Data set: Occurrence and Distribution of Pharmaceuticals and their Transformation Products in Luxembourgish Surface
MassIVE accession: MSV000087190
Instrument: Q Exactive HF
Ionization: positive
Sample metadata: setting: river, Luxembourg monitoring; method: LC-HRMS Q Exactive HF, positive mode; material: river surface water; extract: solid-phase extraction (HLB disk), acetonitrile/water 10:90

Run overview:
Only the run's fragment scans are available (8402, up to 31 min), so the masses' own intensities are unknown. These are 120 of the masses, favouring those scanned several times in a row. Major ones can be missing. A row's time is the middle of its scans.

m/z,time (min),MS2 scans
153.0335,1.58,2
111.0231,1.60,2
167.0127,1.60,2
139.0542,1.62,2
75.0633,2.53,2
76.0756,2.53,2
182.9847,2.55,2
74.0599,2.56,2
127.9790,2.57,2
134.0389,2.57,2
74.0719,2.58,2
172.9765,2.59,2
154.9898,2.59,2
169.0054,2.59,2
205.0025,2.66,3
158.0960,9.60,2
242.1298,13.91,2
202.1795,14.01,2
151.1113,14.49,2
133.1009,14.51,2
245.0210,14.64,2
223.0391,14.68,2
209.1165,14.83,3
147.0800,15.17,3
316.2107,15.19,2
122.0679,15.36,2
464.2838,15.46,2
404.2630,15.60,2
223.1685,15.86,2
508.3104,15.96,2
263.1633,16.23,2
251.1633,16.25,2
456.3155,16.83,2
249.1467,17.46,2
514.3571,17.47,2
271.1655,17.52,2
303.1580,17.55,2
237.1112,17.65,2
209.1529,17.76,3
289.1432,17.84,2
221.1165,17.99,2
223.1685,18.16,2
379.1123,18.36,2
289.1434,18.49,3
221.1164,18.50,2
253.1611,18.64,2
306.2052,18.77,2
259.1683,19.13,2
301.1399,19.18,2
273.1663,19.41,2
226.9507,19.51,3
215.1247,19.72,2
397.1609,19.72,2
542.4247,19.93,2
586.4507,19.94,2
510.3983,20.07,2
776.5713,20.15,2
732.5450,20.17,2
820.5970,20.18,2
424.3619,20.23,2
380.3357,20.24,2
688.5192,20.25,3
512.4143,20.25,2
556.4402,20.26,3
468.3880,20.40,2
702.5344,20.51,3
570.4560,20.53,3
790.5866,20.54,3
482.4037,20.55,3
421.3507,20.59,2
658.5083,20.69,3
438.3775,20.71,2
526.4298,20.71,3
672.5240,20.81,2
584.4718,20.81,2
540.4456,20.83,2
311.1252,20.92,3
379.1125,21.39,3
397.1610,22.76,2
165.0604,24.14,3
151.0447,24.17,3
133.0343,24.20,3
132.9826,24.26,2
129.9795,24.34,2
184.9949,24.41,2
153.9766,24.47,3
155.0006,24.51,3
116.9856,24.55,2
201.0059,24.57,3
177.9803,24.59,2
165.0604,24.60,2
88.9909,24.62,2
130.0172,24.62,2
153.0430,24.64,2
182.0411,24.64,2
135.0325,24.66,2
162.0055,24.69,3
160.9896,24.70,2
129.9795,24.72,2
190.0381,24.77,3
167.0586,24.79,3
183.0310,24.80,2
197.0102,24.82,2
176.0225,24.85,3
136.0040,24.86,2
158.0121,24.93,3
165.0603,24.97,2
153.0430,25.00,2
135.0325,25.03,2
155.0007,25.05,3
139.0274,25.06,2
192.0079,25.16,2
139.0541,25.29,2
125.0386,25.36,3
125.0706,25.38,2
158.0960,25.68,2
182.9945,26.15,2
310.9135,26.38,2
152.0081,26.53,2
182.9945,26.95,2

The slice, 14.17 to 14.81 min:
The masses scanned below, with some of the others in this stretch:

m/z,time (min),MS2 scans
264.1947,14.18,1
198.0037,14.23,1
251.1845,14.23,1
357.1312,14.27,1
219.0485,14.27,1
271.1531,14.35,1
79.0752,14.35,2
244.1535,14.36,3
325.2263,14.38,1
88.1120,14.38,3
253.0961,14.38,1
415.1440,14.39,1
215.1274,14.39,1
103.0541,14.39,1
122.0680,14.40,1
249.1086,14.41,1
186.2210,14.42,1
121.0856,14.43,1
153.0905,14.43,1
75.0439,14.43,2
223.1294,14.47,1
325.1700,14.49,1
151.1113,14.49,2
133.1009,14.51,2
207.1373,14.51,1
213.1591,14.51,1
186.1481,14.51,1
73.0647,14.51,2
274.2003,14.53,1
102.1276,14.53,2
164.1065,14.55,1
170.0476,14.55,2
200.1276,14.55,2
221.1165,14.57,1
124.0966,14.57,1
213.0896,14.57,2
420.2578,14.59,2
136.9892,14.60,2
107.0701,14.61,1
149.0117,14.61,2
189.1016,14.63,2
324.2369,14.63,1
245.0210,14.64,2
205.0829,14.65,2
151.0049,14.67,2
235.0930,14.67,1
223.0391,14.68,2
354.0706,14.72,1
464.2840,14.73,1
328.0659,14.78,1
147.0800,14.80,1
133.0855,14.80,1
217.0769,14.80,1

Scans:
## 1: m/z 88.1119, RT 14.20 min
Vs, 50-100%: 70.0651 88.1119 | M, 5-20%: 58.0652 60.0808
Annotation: C5H14N+; most likely C5H13N as [M+H]+. No structure assigned.

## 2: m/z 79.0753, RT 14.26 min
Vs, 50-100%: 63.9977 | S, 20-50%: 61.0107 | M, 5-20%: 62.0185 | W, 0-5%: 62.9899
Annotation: Tentative composition C3H11O2+. This ion alone may not settle the call.

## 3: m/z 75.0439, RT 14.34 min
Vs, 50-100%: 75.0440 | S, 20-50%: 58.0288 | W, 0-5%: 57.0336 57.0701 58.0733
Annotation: C3H7O2+; most likely C3H6O2 as [M+H]+. No structure assigned.

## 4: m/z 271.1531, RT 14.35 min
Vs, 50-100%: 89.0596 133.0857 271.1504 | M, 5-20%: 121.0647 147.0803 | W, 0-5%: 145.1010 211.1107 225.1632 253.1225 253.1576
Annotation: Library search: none. Ranked ion formulas (unconfirmed): C14H23O5+ 0.35. By mass alone: 133.0857 C6H13O3+, 121.0647 C8H9O+, 89.0596 C4H9O2+. Possible markers: 133.0857 (polyethylene glycol unit), 89.0596 (polyethylene glycol unit).

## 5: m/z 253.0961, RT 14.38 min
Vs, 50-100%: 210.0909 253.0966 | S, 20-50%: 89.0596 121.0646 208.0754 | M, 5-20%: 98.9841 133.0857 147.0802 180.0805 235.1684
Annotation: [M+H]+ of C15H12N2O2; a weak lead is 2-Hydroxycarbamazepine, NC(=O)N1c2ccccc2C=Cc2cc(O)ccc21 or something close to it. Likely class: Benzazepines.
Annotated peaks:
  253.0966 precursor
  210.0909 C14H12NO+ (HNCO lost)
  208.0754 C14H10NO+ (CH3NO lost)
  180.0805 C13H10N+ (C2H3NO2 lost)
  121.0646 C8H9O+

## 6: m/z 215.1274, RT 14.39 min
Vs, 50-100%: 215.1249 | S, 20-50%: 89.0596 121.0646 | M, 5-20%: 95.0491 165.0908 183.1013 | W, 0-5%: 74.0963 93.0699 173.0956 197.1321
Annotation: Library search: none. Ranked ion formulas (unconfirmed): C11H19O4+ 0.41. Neutral losses: CH4O to 183.1013. By mass alone: 95.0491 C6H7O+, 93.0699 C7H9+, 89.0596 C4H9O2+, 74.0963 C4H12N+. Possible markers: 89.0596 (polyethylene glycol unit).

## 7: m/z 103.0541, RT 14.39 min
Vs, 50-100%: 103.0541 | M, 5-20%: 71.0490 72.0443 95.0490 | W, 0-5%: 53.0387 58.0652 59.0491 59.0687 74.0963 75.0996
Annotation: Ion formula C8H7+; adduct and structure open. This ion alone may not settle the call.

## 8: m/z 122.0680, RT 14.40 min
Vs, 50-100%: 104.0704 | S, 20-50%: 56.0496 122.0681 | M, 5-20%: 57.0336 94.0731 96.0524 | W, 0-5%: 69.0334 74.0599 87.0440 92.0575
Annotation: Tentative composition C8H9O+. The selected precursor is its M+1 isotope peak.

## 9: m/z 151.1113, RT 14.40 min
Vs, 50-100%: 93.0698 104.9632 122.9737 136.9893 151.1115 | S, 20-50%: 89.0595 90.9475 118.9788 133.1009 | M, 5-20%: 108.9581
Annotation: Tentative composition C10H15O+. Much of the strong signal is not assigned to this ion.

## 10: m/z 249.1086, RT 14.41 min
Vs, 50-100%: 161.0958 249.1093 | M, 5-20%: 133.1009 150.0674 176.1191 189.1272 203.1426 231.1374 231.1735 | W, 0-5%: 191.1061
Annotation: Tentative composition C12H18NaO4+.
Annotated peaks:
  249.1093 precursor
  191.1061 C12H15O2+
  161.0958 C11H13O+
  150.0674 C9H10O2+•
  133.1009 C10H13+

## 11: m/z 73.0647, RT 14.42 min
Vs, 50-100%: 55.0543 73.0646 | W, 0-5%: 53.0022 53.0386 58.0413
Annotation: C4H9O+; most likely C4H8O as [M+H]+. No structure assigned. Likely class: Organooxygen compounds.
Annotated peaks:
  73.0646 precursor
  55.0543 C4H7+ (H2O lost)
Ranked candidates for C4H8O [M+H]+:
  Butanone, CCC(C)=O, p=0.47
  2-methylpropanal, CC(C)C=O, p=0.11
  not listed, p=0.42

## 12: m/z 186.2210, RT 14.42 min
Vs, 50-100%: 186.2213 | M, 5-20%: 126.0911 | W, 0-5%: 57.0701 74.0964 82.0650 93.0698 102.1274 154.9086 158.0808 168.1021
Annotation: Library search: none. Formula: undetermined. By mass alone: 102.1274 C6H16N+.

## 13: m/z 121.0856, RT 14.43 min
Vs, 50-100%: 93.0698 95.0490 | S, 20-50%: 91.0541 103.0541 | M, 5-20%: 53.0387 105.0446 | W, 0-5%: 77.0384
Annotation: Tentative composition C5H13O3+. This ion alone may not settle the call.

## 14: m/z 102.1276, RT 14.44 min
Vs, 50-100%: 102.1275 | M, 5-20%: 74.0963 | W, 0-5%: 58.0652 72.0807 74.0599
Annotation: [M+H]+ of C6H15N, probably Triethylamine, CCN(CC)CC. Likely class: Organonitrogen compounds.
Annotated peaks:
  102.1275 precursor
  74.0963 C4H12N+ (C2H4 lost)
  72.0807 C4H10N+ (C2H6 lost)
  58.0652 C3H8N+ (C3H8 lost)
Ranked candidates for C6H15N [M+H]+:
  Triethylamine, CCN(CC)CC, p=0.77
  not listed, p=0.23

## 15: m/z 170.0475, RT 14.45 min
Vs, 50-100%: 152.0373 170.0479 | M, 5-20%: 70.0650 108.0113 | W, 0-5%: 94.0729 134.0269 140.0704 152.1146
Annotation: [M+H]+ of C4H11NO4S; best candidate, uncertain: 2-(2-hydroxyethylamino)ethanesulfonic acid, O=S(=O)(O)CCNCCO. Likely class: Organic sulfonic acids and derivatives.
Annotated peaks:
  170.0479 precursor
  152.0373 C4H10NO3S+ (H2O lost)
  108.0113 C2H6NO2S+ (C2H6O2 lost)
  70.0650 C4H8N+
Ranked candidates for C4H11NO4S [M+H]+:
  2-(2-hydroxyethylamino)ethanesulfonic acid, O=S(=O)(O)CCNCCO, p=0.58
  not listed, p=0.42

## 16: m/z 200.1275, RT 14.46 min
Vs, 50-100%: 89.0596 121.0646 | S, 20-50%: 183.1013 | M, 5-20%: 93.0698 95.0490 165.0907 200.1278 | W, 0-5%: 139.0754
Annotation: [M+NH4]+ of C10H14O3; best candidate, uncertain: 2-(2-phenoxyethoxy)ethanol, OCCOCCOc1ccccc1.
Annotated peaks:
  200.1278 precursor
  183.1013 C10H15O3+ (NH3 lost)
  165.0907 C10H13O2+ (H2O + NH3 lost)
  121.0646 C8H9O+
  95.0490 C6H7O+
  93.0698 C7H9+
  89.0596 C4H9O2+
Ranked candidates for C10H14O3 [M+NH4]+:
  2-(2-phenoxyethoxy)ethanol, OCCOCCOc1ccccc1, p=0.66
  not listed, p=0.34

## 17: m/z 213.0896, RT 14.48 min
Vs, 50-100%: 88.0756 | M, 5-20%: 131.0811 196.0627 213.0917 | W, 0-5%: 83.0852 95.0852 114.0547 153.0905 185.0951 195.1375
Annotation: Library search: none. Ranked ion formulas (unconfirmed): C6H17N2O4S+ 0.80. The first would be C6H16N2O4S as [M+H]+. Assuming C6H17N2O4S+: peaks explained: 196.0627 C6H14NO4S+, 131.0811 C5H11N2O2+, 114.0547 C5H8NO2+, 88.0756 C4H10NO+, 83.0852 C6H11+.

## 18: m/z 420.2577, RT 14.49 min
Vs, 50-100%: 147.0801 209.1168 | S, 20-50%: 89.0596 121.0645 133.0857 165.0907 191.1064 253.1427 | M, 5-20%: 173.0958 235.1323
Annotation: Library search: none. Formula: undetermined. By mass alone: 133.0857 C6H13O3+, 121.0645 C8H9O+, 89.0596 C4H9O2+. Possible markers: 133.0857 (polyethylene glycol unit), 89.0596 (polyethylene glycol unit).

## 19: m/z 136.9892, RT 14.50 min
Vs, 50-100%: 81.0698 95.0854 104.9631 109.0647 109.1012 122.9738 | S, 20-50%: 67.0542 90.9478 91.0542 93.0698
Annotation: Probably not a sample metabolite as such: iron adduct ion, FeC2H9O3+. A better scan would help confirm this.

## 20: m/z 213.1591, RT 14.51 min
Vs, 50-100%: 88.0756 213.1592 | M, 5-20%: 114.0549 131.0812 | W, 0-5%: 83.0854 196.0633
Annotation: C11H21N2O2+; most likely C11H20N2O2 as [M+H]+. No structure assigned. Likely class: Oxazinanes.
Annotated peaks:
  213.1592 precursor
  131.0812 C5H11N2O2+ (C6H10 lost)
  114.0549 C5H8NO2+ (C6H13N lost)
  88.0756 C4H10NO+
Ranked candidates for C11H20N2O2 [M+H]+:
  N-cyclohexylmorpholine-4-carboxamide, O=C(NC1CCCCC1)N1CCOCC1, p=0.39
  not listed, p=0.61

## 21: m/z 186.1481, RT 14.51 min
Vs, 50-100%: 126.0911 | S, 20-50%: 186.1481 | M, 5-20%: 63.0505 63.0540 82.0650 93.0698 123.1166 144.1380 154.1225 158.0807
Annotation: C10H20NO2+; most likely C10H19NO2 as [M+H]+. No structure assigned.
Annotated peaks:
  186.1481 precursor
  154.1225 C9H16NO+ (CH4O lost)
  144.1380 C8H18NO+ (C2H2O lost)
  126.0911 C7H12NO+ (C3H8O lost)
  123.1166 C9H15+ (CH5NO2 lost)
  93.0698 C7H9+
  82.0650 C5H8N+

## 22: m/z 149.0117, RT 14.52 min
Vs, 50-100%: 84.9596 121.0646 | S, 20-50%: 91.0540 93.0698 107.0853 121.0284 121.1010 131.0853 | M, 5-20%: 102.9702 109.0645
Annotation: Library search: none. Formula: undetermined. Neutral losses: C2H6O to 102.9702.

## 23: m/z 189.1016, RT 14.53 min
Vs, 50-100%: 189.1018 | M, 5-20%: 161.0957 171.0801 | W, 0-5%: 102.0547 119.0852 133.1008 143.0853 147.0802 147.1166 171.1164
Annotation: Tentative composition C11H13N2O+.

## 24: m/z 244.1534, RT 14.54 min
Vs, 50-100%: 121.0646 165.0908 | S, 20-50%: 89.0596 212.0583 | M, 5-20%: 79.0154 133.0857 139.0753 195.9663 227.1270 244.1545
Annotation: [M+NH4]+ of C12H18O4; best candidate, uncertain: 2-[2-(2-phenoxyethoxy)ethoxy]ethanol, OCCOCCOCCOc1ccccc1. Likely class: Phenol ethers.
Annotated peaks:
  244.1545 precursor
  227.1270 C12H19O4+ (NH3 lost)
  165.0908 C10H13O2+
  139.0753 C8H11O2+
  133.0857 C6H13O3+
  121.0646 C8H9O+
  89.0596 C4H9O2+
Ranked candidates for C12H18O4 [M+NH4]+:
  2-[2-(2-phenoxyethoxy)ethoxy]ethanol, OCCOCCOCCOc1ccccc1, p=0.62
  not listed, p=0.38

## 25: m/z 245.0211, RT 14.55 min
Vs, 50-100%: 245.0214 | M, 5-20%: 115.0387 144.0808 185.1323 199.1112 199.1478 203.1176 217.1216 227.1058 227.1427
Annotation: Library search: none. Formula: undetermined. By mass alone: 115.0387 C5H7O3+.

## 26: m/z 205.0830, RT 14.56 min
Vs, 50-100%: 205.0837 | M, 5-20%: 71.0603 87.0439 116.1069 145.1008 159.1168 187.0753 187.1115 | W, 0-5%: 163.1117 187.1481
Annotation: Ion formula C10H14NaO3+; adduct and structure open. This ion alone may not settle the call.

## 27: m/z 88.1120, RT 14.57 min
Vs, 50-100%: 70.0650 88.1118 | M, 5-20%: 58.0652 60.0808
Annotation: Ion formula C5H14N+; adduct and structure open.

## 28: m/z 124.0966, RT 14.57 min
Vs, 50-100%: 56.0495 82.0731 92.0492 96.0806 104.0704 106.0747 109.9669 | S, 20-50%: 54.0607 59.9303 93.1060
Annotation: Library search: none. Formula: undetermined.

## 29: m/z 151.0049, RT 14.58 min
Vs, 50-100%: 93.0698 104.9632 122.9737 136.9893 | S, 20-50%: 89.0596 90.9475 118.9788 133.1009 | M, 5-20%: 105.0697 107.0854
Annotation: Reads as inorganic or metal-containing ion.

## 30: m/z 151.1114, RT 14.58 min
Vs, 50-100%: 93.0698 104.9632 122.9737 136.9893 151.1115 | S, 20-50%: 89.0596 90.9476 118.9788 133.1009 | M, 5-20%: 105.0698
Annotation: Tentative composition C10H15O+. Much of the strong signal is not assigned to this ion.

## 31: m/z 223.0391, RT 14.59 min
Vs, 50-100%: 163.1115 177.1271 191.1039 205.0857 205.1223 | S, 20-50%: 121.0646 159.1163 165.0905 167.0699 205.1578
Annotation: Tentative composition C14H7O3+. May be an in-source fragment.

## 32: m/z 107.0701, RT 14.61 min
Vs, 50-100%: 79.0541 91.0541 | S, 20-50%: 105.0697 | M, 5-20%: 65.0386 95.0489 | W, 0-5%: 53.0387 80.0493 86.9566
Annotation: Tentative composition C4H11O3+. The call may need more than this one scan.

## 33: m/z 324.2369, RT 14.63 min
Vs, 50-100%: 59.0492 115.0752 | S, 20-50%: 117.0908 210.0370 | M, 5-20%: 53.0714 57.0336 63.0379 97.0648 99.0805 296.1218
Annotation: C15H34NO6+; most likely C15H30O6 as [M+NH4]+. No structure assigned.
Annotated peaks:
  117.0908 C6H13O2+
  115.0752 C6H11O2+
  99.0805 C6H11O+
  97.0648 C6H9O+
  59.0492 C3H7O+
  57.0336 C3H5O+

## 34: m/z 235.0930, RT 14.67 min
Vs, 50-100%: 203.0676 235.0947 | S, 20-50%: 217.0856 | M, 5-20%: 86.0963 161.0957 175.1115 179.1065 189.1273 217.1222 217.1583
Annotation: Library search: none. Formula: undetermined. Neutral losses: CH4O to 203.0676.

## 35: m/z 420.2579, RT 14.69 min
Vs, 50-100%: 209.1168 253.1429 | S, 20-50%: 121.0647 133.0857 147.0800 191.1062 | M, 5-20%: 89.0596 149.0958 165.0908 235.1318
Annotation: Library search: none. Formula: undetermined. By mass alone: 149.0958 C10H13O+, 133.0857 C6H13O3+, 121.0647 C8H9O+, 89.0596 C4H9O2+. Possible markers: 133.0857 (polyethylene glycol unit), 89.0596 (polyethylene glycol unit).

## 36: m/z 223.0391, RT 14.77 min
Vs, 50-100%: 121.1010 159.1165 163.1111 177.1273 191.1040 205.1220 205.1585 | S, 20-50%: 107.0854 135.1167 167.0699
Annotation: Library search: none. Formula: undetermined.

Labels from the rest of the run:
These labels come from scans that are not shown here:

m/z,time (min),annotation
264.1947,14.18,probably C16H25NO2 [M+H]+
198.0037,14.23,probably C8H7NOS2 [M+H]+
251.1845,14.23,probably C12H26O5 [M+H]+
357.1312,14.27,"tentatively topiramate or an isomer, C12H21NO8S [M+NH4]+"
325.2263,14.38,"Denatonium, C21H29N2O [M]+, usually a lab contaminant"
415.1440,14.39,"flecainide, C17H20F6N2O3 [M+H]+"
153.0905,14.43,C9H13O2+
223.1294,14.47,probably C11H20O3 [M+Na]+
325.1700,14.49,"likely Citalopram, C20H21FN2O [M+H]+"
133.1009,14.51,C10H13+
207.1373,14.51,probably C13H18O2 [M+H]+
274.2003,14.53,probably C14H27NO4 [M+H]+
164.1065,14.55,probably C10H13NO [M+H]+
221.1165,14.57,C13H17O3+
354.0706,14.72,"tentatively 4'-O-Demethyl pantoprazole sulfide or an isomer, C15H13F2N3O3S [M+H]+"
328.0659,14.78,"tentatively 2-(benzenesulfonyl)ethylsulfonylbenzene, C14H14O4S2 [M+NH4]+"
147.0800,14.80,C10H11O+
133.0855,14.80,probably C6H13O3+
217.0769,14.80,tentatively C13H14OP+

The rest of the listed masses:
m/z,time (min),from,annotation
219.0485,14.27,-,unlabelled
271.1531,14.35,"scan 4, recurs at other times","unlabelled (perhaps background, or a peak's tail)"
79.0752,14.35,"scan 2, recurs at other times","tentatively C3H11O2+ (perhaps background, or a peak's tail)"
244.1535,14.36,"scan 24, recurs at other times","tentatively 2-[2-(2-phenoxyethoxy)ethoxy]ethanol, C12H18O4 [M+NH4]+, usually a lab contaminant (perhaps background, or a peak's tail)"
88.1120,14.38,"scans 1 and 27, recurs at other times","probably C5H13N [M+H]+ (perhaps background, or a peak's tail)"
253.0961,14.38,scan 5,"tentatively 2-Hydroxycarbamazepine or an isomer, C15H12N2O2 [M+H]+"
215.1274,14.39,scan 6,unlabelled
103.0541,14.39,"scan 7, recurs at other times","probably C8H7+ (perhaps background, or a peak's tail)"
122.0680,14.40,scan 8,perhaps an isotope peak of C8H9O+
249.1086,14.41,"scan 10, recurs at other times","tentatively C12H18NaO4+ (perhaps background, or a peak's tail)"
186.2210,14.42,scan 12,unlabelled
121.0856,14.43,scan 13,tentatively C5H13O3+
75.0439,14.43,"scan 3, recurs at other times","probably C3H6O2 [M+H]+ (perhaps background, or a peak's tail)"
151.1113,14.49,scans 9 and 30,tentatively C10H15O+ (the spectrum may be mixed)
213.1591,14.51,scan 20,probably C11H20N2O2 [M+H]+
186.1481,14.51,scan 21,probably C10H19NO2 [M+H]+
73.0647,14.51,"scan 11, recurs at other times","probably C4H8O [M+H]+ (perhaps background, or a peak's tail)"
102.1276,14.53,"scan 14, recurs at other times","likely Triethylamine, C6H15N [M+H]+, usually a lab contaminant (perhaps background, or a peak's tail)"
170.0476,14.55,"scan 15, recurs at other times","tentatively 2-(2-hydroxyethylamino)ethanesulfonic acid, C4H11NO4S [M+H]+ (perhaps background, or a peak's tail)"
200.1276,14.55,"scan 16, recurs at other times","tentatively 2-(2-phenoxyethoxy)ethanol, C10H14O3 [M+NH4]+, usually a lab contaminant (perhaps background, or a peak's tail)"
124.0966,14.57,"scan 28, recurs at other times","unlabelled (perhaps background, or a peak's tail)"
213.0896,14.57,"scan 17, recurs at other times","unlabelled (perhaps background, or a peak's tail)"
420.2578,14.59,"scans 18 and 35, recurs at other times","unlabelled (perhaps background, or a peak's tail)"
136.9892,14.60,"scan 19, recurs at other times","probably an iron adduct ion (perhaps background, or a peak's tail)"
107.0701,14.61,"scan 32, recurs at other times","tentatively C4H11O3+ (perhaps background, or a peak's tail)"
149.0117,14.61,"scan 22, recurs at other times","unlabelled (perhaps background, or a peak's tail)"
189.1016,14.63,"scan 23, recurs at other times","tentatively C11H13N2O+ (perhaps background, or a peak's tail)"
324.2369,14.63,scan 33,probably C15H30O6 [M+NH4]+
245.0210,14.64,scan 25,unlabelled
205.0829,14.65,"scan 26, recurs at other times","probably C10H14NaO3+ (perhaps background, or a peak's tail)"
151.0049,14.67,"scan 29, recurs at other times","probably an inorganic or metal-containing ion (perhaps background, or a peak's tail)"
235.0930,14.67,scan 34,unlabelled
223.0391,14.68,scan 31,tentatively C14H7O3+
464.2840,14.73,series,"probably a PEG-type polymer or detergent, in a series with steps of C2H4O"